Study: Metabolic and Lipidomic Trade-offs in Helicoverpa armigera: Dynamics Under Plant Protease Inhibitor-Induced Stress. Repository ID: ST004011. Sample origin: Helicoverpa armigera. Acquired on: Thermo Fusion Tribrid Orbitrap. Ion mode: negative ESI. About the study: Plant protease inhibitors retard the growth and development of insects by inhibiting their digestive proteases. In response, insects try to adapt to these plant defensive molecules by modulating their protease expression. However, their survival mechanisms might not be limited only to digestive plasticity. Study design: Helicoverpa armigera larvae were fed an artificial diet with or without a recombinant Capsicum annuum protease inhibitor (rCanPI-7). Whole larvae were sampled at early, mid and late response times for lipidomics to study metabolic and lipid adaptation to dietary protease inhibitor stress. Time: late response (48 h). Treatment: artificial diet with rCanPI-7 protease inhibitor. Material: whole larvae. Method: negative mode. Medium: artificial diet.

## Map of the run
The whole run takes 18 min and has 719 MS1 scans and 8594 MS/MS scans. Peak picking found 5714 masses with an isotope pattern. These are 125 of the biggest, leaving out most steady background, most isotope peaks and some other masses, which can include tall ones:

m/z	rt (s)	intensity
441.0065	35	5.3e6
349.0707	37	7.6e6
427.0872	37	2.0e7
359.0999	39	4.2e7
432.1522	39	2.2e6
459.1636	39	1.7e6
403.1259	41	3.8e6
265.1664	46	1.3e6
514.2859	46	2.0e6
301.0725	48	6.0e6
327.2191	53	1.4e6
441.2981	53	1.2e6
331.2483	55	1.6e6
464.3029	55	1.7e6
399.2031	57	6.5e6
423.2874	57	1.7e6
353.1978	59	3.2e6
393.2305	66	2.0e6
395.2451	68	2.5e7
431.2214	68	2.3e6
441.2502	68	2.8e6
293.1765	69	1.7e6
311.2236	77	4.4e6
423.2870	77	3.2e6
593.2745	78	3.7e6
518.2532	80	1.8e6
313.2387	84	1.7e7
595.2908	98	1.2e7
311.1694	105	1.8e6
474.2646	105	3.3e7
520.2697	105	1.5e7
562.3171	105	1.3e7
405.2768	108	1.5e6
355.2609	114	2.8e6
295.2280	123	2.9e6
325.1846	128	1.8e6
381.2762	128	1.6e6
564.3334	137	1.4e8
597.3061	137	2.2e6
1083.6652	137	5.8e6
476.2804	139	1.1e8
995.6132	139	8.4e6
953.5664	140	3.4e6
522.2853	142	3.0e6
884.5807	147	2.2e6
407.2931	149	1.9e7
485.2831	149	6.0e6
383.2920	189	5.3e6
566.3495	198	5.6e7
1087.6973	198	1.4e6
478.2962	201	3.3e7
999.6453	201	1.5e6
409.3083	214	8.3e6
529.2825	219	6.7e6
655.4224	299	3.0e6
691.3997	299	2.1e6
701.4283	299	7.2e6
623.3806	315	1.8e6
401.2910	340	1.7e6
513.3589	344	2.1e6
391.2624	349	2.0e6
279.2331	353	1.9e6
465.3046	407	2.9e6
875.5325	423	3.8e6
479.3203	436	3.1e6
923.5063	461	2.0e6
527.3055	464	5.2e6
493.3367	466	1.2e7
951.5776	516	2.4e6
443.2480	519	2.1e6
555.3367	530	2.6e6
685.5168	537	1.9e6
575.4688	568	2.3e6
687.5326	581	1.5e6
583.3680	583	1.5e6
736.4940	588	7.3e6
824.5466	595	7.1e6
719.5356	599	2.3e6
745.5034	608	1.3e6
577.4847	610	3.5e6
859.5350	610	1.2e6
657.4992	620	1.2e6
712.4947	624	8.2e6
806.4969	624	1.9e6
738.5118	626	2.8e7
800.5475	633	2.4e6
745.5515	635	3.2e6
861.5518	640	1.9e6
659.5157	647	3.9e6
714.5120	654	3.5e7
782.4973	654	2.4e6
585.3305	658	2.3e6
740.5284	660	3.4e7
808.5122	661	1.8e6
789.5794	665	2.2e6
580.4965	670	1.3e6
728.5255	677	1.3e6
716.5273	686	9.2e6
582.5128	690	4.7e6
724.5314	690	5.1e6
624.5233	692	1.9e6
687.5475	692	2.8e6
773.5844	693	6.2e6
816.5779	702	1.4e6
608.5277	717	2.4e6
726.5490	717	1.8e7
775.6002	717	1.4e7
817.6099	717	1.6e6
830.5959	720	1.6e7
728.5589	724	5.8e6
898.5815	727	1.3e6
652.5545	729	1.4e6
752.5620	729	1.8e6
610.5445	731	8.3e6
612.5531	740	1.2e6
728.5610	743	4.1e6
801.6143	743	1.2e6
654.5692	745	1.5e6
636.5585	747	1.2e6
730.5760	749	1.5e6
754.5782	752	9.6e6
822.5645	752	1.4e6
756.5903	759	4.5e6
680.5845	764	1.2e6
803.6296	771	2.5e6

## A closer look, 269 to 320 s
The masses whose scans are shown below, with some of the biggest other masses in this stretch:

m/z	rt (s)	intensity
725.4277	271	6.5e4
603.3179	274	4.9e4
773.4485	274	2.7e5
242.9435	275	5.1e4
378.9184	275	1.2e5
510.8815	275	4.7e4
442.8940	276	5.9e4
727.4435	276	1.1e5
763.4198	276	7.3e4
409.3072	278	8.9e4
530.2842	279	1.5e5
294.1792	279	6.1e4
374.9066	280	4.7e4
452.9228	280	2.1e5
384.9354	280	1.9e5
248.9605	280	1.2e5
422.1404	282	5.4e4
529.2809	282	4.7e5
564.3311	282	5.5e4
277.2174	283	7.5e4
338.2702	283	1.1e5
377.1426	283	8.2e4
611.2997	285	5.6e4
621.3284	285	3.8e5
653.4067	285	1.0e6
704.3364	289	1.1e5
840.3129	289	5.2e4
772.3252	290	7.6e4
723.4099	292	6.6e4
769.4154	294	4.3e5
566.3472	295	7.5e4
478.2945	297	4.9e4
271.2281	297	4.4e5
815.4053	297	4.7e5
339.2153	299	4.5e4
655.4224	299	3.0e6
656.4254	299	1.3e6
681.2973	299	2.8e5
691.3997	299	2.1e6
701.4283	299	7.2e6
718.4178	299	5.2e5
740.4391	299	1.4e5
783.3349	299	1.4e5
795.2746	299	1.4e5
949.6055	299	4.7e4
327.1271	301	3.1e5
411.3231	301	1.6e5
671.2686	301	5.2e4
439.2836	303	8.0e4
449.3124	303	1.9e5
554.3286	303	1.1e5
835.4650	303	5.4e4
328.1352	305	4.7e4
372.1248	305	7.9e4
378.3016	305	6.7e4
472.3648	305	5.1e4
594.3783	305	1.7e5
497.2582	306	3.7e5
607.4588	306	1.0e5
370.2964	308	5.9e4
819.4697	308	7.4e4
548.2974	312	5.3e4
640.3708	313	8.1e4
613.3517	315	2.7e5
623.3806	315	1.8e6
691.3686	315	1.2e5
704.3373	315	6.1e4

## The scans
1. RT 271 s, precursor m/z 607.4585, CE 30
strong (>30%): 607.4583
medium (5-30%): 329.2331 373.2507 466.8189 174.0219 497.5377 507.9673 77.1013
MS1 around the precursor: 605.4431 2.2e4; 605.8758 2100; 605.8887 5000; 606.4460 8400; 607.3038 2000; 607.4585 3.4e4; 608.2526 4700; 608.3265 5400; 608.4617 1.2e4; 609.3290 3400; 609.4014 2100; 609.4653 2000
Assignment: Best ion formula, uncertain: C36H63O7-. A better scan would help confirm this.

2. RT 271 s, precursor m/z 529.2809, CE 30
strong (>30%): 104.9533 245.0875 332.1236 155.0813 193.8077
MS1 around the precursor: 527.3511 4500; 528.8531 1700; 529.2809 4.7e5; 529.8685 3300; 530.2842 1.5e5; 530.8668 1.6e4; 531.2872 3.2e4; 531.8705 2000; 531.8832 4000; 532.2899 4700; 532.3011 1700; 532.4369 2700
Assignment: Best ion formula, uncertain: C30H41O8-. A better scan would help confirm this. Much of the strong signal is not assigned to this ion.

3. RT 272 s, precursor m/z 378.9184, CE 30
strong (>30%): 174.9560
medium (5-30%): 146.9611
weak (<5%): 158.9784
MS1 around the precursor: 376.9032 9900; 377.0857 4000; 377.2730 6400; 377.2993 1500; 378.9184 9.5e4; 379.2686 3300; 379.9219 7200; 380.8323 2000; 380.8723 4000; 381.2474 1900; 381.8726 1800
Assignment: Likely inorganic or metal-containing ion. A better scan would help confirm this.

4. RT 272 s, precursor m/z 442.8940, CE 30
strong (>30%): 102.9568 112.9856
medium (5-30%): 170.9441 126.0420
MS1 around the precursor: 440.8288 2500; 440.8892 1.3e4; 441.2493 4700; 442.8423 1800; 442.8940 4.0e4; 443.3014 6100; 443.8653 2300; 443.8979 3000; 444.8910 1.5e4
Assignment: Likely inorganic or metal-containing ion.

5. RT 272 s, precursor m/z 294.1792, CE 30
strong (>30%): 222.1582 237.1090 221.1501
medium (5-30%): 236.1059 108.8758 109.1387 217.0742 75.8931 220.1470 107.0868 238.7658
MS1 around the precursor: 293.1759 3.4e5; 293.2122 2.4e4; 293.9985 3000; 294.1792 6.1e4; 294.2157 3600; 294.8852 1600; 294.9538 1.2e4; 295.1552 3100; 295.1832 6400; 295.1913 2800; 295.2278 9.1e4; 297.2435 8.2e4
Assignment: The ion is C17H25O4-. The selected precursor is its M+1 isotope peak.

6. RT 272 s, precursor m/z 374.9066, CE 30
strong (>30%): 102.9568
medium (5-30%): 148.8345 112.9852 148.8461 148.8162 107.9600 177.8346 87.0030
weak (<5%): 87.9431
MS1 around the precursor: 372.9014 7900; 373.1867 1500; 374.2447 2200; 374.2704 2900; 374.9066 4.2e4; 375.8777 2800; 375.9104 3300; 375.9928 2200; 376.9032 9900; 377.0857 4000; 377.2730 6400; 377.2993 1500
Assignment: Likely inorganic or metal-containing ion.

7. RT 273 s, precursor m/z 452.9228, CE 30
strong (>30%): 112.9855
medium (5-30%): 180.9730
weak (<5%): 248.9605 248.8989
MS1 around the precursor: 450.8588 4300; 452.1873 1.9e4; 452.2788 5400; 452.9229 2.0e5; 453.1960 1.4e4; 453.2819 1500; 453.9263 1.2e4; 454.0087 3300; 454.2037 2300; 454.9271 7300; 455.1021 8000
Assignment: Likely inorganic or metal-containing ion.

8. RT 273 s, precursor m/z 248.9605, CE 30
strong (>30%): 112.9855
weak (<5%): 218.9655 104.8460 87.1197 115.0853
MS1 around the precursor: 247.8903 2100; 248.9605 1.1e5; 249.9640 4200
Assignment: Likely inorganic or metal-containing ion.

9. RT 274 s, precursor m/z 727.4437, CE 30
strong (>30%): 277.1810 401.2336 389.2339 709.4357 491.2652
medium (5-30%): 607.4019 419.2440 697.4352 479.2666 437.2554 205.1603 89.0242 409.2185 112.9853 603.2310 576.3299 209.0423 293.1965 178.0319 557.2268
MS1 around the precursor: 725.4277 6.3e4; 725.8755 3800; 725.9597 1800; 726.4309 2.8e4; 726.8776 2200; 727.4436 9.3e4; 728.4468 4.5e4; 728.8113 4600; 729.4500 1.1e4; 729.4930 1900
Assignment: C42H63O10-; most likely C42H64O10 as [M-H]-. No structure assigned.
Fragment ions: m/z 709.4357 C42H61O9- | m/z 697.4352 C41H61O9- | m/z 607.4019 C38H55O6- | m/z 491.2652 C27H39O8- | m/z 479.2666 C26H39O8- | m/z 437.2554 C24H37O7- | m/z 419.2440 C24H35O6- | m/z 401.2336 C24H33O5- | m/z 389.2339 C23H33O5- | m/z 293.1965 C14H29O6- | m/z 277.1810 C17H25O3- | m/z 205.1603 C14H21O- | m/z 89.0242 C3H5O3-

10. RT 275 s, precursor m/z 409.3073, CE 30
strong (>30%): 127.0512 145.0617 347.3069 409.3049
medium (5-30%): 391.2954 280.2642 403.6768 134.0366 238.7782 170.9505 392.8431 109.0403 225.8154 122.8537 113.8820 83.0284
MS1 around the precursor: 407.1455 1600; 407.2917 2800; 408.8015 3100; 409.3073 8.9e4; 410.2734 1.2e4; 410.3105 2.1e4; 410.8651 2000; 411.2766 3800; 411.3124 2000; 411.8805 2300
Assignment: A weak lead: FA 18:1 amide of glutamine, C23H42N2O4, [M-H]-.
Fragment ions: m/z 409.3049 C23H41N2O4- (precursor) | m/z 391.2954 C23H39N2O3- | m/z 347.3069 C22H39N2O- | m/z 280.2642 C18H34NO- | m/z 145.0617 C5H9N2O3- | m/z 127.0512 C5H7N2O2- | m/z 109.0403 C5H5N2O-

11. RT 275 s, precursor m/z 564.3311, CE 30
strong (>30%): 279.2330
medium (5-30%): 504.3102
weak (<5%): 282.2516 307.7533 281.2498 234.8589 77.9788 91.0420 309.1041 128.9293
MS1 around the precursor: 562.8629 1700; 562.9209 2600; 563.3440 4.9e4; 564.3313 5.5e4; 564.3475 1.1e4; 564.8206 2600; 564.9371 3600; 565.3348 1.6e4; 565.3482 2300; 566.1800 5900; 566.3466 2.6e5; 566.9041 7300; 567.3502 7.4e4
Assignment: lysophosphatidylcholine; LPC 18:2; C26H50NO7P; [M+HCOO]-. The chain is known only by its carbons and double bonds.
Fragment ions: m/z 504.3102 C25H47NO7P- | m/z 279.2330 C18H31O2-

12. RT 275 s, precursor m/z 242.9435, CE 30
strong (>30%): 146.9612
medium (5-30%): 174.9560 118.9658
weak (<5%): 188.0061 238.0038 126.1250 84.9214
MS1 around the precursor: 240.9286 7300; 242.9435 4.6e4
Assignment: Likely inorganic or metal-containing ion. A better scan would help confirm this.

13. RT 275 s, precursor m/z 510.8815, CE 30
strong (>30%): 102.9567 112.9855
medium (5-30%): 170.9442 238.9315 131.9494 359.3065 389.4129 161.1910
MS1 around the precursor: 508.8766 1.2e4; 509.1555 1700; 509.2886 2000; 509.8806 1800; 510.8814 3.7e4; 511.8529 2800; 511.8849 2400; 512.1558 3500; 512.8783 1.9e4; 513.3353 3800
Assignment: Likely inorganic or metal-containing ion.

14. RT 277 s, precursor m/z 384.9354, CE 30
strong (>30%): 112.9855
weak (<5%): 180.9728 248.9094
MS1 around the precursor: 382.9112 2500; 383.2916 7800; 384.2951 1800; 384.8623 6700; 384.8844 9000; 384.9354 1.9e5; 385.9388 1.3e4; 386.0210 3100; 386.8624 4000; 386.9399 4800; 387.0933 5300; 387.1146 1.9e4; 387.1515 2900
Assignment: Likely salt cluster ion: C6O6F9Na2-.

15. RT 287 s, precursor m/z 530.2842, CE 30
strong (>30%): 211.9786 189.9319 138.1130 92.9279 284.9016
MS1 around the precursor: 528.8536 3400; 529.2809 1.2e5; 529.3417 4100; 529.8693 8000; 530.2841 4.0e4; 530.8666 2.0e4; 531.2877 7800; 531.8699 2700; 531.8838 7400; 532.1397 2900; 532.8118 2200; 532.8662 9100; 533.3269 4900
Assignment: Best ion formula, uncertain: C30H41O8-. The selected precursor is its M+1 isotope peak.

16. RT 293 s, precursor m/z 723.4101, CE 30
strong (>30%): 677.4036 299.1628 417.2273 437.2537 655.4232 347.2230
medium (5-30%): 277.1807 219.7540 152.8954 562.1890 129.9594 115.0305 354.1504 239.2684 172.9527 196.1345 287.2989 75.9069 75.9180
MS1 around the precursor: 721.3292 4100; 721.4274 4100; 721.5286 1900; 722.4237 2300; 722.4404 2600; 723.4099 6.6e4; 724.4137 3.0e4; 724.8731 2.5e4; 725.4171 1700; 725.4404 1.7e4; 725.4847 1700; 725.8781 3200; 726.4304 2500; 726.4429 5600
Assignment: The ion is C40H60NaO10-. Another ion of the same compound would help confirm this.
Fragment ions: m/z 677.4036 C39H58NaO8- | m/z 347.2230 C21H31O4- | m/z 299.1628 C17H24NaO3- | m/z 277.1807 C17H25O3-

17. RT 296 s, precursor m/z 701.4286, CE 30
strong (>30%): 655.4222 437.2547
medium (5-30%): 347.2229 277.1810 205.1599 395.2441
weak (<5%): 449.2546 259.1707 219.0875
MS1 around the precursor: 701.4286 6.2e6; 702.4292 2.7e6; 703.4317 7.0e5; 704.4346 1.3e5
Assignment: The ion is C40H61O10-.
Fragment ions: m/z 655.4222 C39H59O8- | m/z 437.2547 C24H37O7- | m/z 395.2441 C22H35O6- | m/z 347.2229 C21H31O4- | m/z 277.1810 C17H25O3- | m/z 205.1599 C14H21O-

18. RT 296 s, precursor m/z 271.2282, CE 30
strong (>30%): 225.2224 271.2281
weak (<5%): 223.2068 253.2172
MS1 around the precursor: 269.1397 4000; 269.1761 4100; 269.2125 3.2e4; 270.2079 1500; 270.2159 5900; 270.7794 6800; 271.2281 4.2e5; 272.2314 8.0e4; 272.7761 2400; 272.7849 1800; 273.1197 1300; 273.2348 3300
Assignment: The ion is C16H31O3-. Likely class: Fatty Acyls.
Fragment ions: m/z 271.2281 C16H31O3- (precursor) | m/z 225.2224 C15H29O-

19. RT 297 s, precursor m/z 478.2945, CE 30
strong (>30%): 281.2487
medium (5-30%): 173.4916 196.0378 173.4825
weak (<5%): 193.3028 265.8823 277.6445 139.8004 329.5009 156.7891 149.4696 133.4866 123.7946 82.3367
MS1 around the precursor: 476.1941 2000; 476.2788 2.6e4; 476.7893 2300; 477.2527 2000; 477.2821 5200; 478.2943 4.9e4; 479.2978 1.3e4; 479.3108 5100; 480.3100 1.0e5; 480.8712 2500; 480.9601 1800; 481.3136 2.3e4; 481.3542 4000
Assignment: C23H45NO7P-; most likely C23H46NO7P as [M-H]-. No structure assigned. Likely class: Glycerophospholipids.
Fragment ions: m/z 281.2487 C18H33O2- | m/z 196.0378 C5H11NO5P-

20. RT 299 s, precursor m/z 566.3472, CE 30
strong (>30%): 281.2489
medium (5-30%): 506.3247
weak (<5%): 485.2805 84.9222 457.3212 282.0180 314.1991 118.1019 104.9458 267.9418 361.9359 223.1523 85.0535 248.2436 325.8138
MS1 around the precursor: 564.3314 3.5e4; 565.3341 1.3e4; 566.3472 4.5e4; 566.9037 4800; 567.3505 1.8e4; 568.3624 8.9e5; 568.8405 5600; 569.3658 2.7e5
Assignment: Fragments are those of a lysophosphatidylcholine. Mass fits LPC 18:1, C26H52NO7P, as [M+HCOO]-.
Fragment ions: m/z 506.3247 C25H49NO7P- | m/z 281.2489 C18H33O2-

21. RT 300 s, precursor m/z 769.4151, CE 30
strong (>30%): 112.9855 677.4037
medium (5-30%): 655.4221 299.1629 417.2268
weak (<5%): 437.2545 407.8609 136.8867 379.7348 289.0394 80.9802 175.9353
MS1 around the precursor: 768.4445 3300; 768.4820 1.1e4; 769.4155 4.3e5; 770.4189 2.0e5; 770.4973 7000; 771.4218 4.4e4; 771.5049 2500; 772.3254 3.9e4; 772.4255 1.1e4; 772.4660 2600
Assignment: Comes out with scan 17, and the two masses fit one molecule, C39H60O8, as [M+HCOO]- there and [M+HCOO+HCOONa]- here. Without that clue: The ion is C41H60F3O10-. Likely class: Benzene and substituted derivatives. Another ion of the same compound would help confirm this.
Fragment ions: m/z 112.9855 C2F3O2-

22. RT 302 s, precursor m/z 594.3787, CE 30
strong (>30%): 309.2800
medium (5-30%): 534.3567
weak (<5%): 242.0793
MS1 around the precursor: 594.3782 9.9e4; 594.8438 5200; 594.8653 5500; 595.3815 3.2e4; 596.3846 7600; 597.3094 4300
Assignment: Lipid: LPC 20:1 (C28H56NO7P, [M+HCOO]-).
Fragment ions: m/z 534.3567 C27H53NO7P- | m/z 309.2800 C20H37O2-

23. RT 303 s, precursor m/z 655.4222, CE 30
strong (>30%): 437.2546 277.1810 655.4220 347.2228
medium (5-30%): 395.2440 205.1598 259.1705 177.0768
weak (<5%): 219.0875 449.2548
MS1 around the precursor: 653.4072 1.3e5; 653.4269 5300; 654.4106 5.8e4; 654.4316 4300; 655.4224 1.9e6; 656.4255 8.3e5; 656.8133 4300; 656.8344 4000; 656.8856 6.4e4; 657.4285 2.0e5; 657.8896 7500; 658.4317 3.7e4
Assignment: Elutes with scan 17, and the two masses fit one molecule, C39H60O8, as [M+HCOO]- there and [M-H]- here. So this ion is probably C39H59O8-.
Ranked candidates for C39H60O8 [M-H]-: CC(C)(C)c1cc(CCC(=O)OCC(CO)(CO)COC(=O)CCc2cc(C(C)(C)C)c(O)c(C(C)(C)C)c2)cc(C(C)(C)C)c1O: 55% | something else: 45%
Fragment ions: m/z 655.4220 C39H59O8- (precursor) | m/z 449.2548 C25H37O7- | m/z 437.2546 C24H37O7- | m/z 395.2440 C22H35O6- | m/z 347.2228 C21H31O4- | m/z 277.1810 C17H25O3- | m/z 259.1705 C17H23O2- | m/z 219.0875 C9H15O6- | m/z 205.1598 C14H21O- | m/z 177.0768 C7H13O5-

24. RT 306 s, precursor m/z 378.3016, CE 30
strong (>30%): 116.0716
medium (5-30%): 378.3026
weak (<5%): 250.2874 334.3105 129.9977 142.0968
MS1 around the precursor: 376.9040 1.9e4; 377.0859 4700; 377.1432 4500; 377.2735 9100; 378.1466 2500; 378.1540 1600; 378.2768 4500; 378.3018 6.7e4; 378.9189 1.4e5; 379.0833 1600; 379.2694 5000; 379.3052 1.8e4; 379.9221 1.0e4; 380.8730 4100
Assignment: A weak lead: FA 18:2 amide of valine, C23H41NO3, [M-H]-.
Fragment ions: m/z 378.3026 C23H40NO3- (precursor) | m/z 334.3105 C22H40NO- | m/z 116.0716 C5H10NO2-

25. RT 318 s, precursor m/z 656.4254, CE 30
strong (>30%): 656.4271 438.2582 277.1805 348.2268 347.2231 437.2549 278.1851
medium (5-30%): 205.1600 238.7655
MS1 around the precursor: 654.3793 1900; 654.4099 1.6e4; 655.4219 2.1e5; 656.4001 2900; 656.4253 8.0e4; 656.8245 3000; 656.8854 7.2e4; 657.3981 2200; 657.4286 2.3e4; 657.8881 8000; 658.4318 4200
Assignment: Best ion formula, uncertain: C39H59O8-. The selected precursor is its M+1 isotope peak.

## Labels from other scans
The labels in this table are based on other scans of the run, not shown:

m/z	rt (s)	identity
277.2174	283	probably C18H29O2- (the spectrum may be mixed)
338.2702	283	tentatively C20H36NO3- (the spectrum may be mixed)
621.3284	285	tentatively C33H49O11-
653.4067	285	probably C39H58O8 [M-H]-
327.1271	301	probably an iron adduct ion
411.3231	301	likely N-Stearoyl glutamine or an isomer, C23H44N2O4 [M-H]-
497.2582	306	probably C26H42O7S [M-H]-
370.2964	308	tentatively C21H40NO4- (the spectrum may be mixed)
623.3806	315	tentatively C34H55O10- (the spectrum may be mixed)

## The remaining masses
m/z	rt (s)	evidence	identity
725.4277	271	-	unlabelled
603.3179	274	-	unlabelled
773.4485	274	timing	probably [M+HCOO]- of the molecule that gives 727.4435 (C42H64O10)
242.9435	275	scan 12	probably an inorganic or metal-containing ion
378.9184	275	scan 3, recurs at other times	probably an inorganic or metal-containing ion (perhaps background, or a peak's tail)
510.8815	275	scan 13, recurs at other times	probably an inorganic or metal-containing ion (perhaps background, or a peak's tail)
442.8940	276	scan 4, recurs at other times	probably an inorganic or metal-containing ion (perhaps background, or a peak's tail)
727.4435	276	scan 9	probably C42H64O10 [M-H]-
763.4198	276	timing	probably [M+Cl]- of the molecule that gives 727.4435 (C42H64O10)
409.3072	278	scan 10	tentatively FA 18:1 amide of glutamine, C23H42N2O4 [M-H]-
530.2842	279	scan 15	perhaps an isotope peak of C30H41O8-
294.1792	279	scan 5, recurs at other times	perhaps an isotope peak of C17H25O4- (perhaps background, or a peak's tail)
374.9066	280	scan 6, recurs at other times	probably an inorganic or metal-containing ion (perhaps background, or a peak's tail)
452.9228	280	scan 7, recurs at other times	probably an inorganic or metal-containing ion (perhaps background, or a peak's tail)
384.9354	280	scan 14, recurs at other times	probably a salt cluster ion (perhaps background, or a peak's tail)
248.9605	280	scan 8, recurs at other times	probably an inorganic or metal-containing ion (perhaps background, or a peak's tail)
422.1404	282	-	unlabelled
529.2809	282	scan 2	tentatively C30H41O8- (the spectrum may be mixed)
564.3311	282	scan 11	LPC 18:2, C26H50NO7P [M+HCOO]-
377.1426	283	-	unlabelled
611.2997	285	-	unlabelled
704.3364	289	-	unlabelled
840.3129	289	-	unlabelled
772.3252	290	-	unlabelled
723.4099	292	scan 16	probably C40H60NaO10-
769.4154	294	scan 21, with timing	probably [M+CF3COO]- of the molecule that gives 655.4224 (C39H60O8)
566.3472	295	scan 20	LPC 18:1, C26H52NO7P [M+HCOO]-
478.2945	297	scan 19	probably C23H46NO7P [M-H]-
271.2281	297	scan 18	C16H31O3-
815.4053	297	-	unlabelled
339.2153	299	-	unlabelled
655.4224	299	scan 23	probably C39H60O8 [M-H]-
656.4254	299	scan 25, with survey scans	probably an isotope peak of 655.4224
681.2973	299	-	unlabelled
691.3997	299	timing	probably [M+Cl]- of the molecule that gives 655.4224 (C39H60O8)
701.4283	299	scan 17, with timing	probably [M+HCOO]- of the molecule that gives 655.4224 (C39H60O8)
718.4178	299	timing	probably [M+NO3]- of the molecule that gives 655.4224 (C39H60O8)
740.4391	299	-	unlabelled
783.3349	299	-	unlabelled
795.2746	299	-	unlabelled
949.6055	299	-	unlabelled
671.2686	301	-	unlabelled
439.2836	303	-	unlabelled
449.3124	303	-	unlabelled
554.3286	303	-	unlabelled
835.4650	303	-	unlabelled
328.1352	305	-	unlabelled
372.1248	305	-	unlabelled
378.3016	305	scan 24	tentatively FA 18:2 amide of valine, C23H41NO3 [M-H]-
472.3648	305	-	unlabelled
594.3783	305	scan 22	LPC 20:1, C28H56NO7P [M+HCOO]-
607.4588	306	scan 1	tentatively C36H63O7-
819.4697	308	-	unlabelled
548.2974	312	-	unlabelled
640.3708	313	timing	probably [M+NO3]- of the molecule that gives 623.3806 (tentatively C33H54O8)
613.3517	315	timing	probably [M+Cl]- of the molecule that gives 623.3806 (tentatively C33H54O8)
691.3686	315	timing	probably [M+HCOO+HCOONa]- of the molecule that gives 623.3806 (tentatively C33H54O8)
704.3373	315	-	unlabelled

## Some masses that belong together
- At 276 s, 3 masses probably come from one molecule, C42H64O10: 727.4435 [M-H]-, 773.4485 [M+HCOO]- and 763.4198 [M+Cl]-.
- At 299 s, 5 masses probably come from one molecule, C39H60O8: 655.4224 [M-H]-, 701.4283 [M+HCOO]-, 691.3997 [M+Cl]-, 718.4178 [M+NO3]- and 769.4154 [M+CF3COO]-.
- At 315 s, 4 masses probably come from one molecule, C33H54O8: 623.3806 [M+HCOO]-, 613.3517 [M+Cl]-, 640.3708 [M+NO3]- and 691.3686 [M+HCOO+HCOONa]-.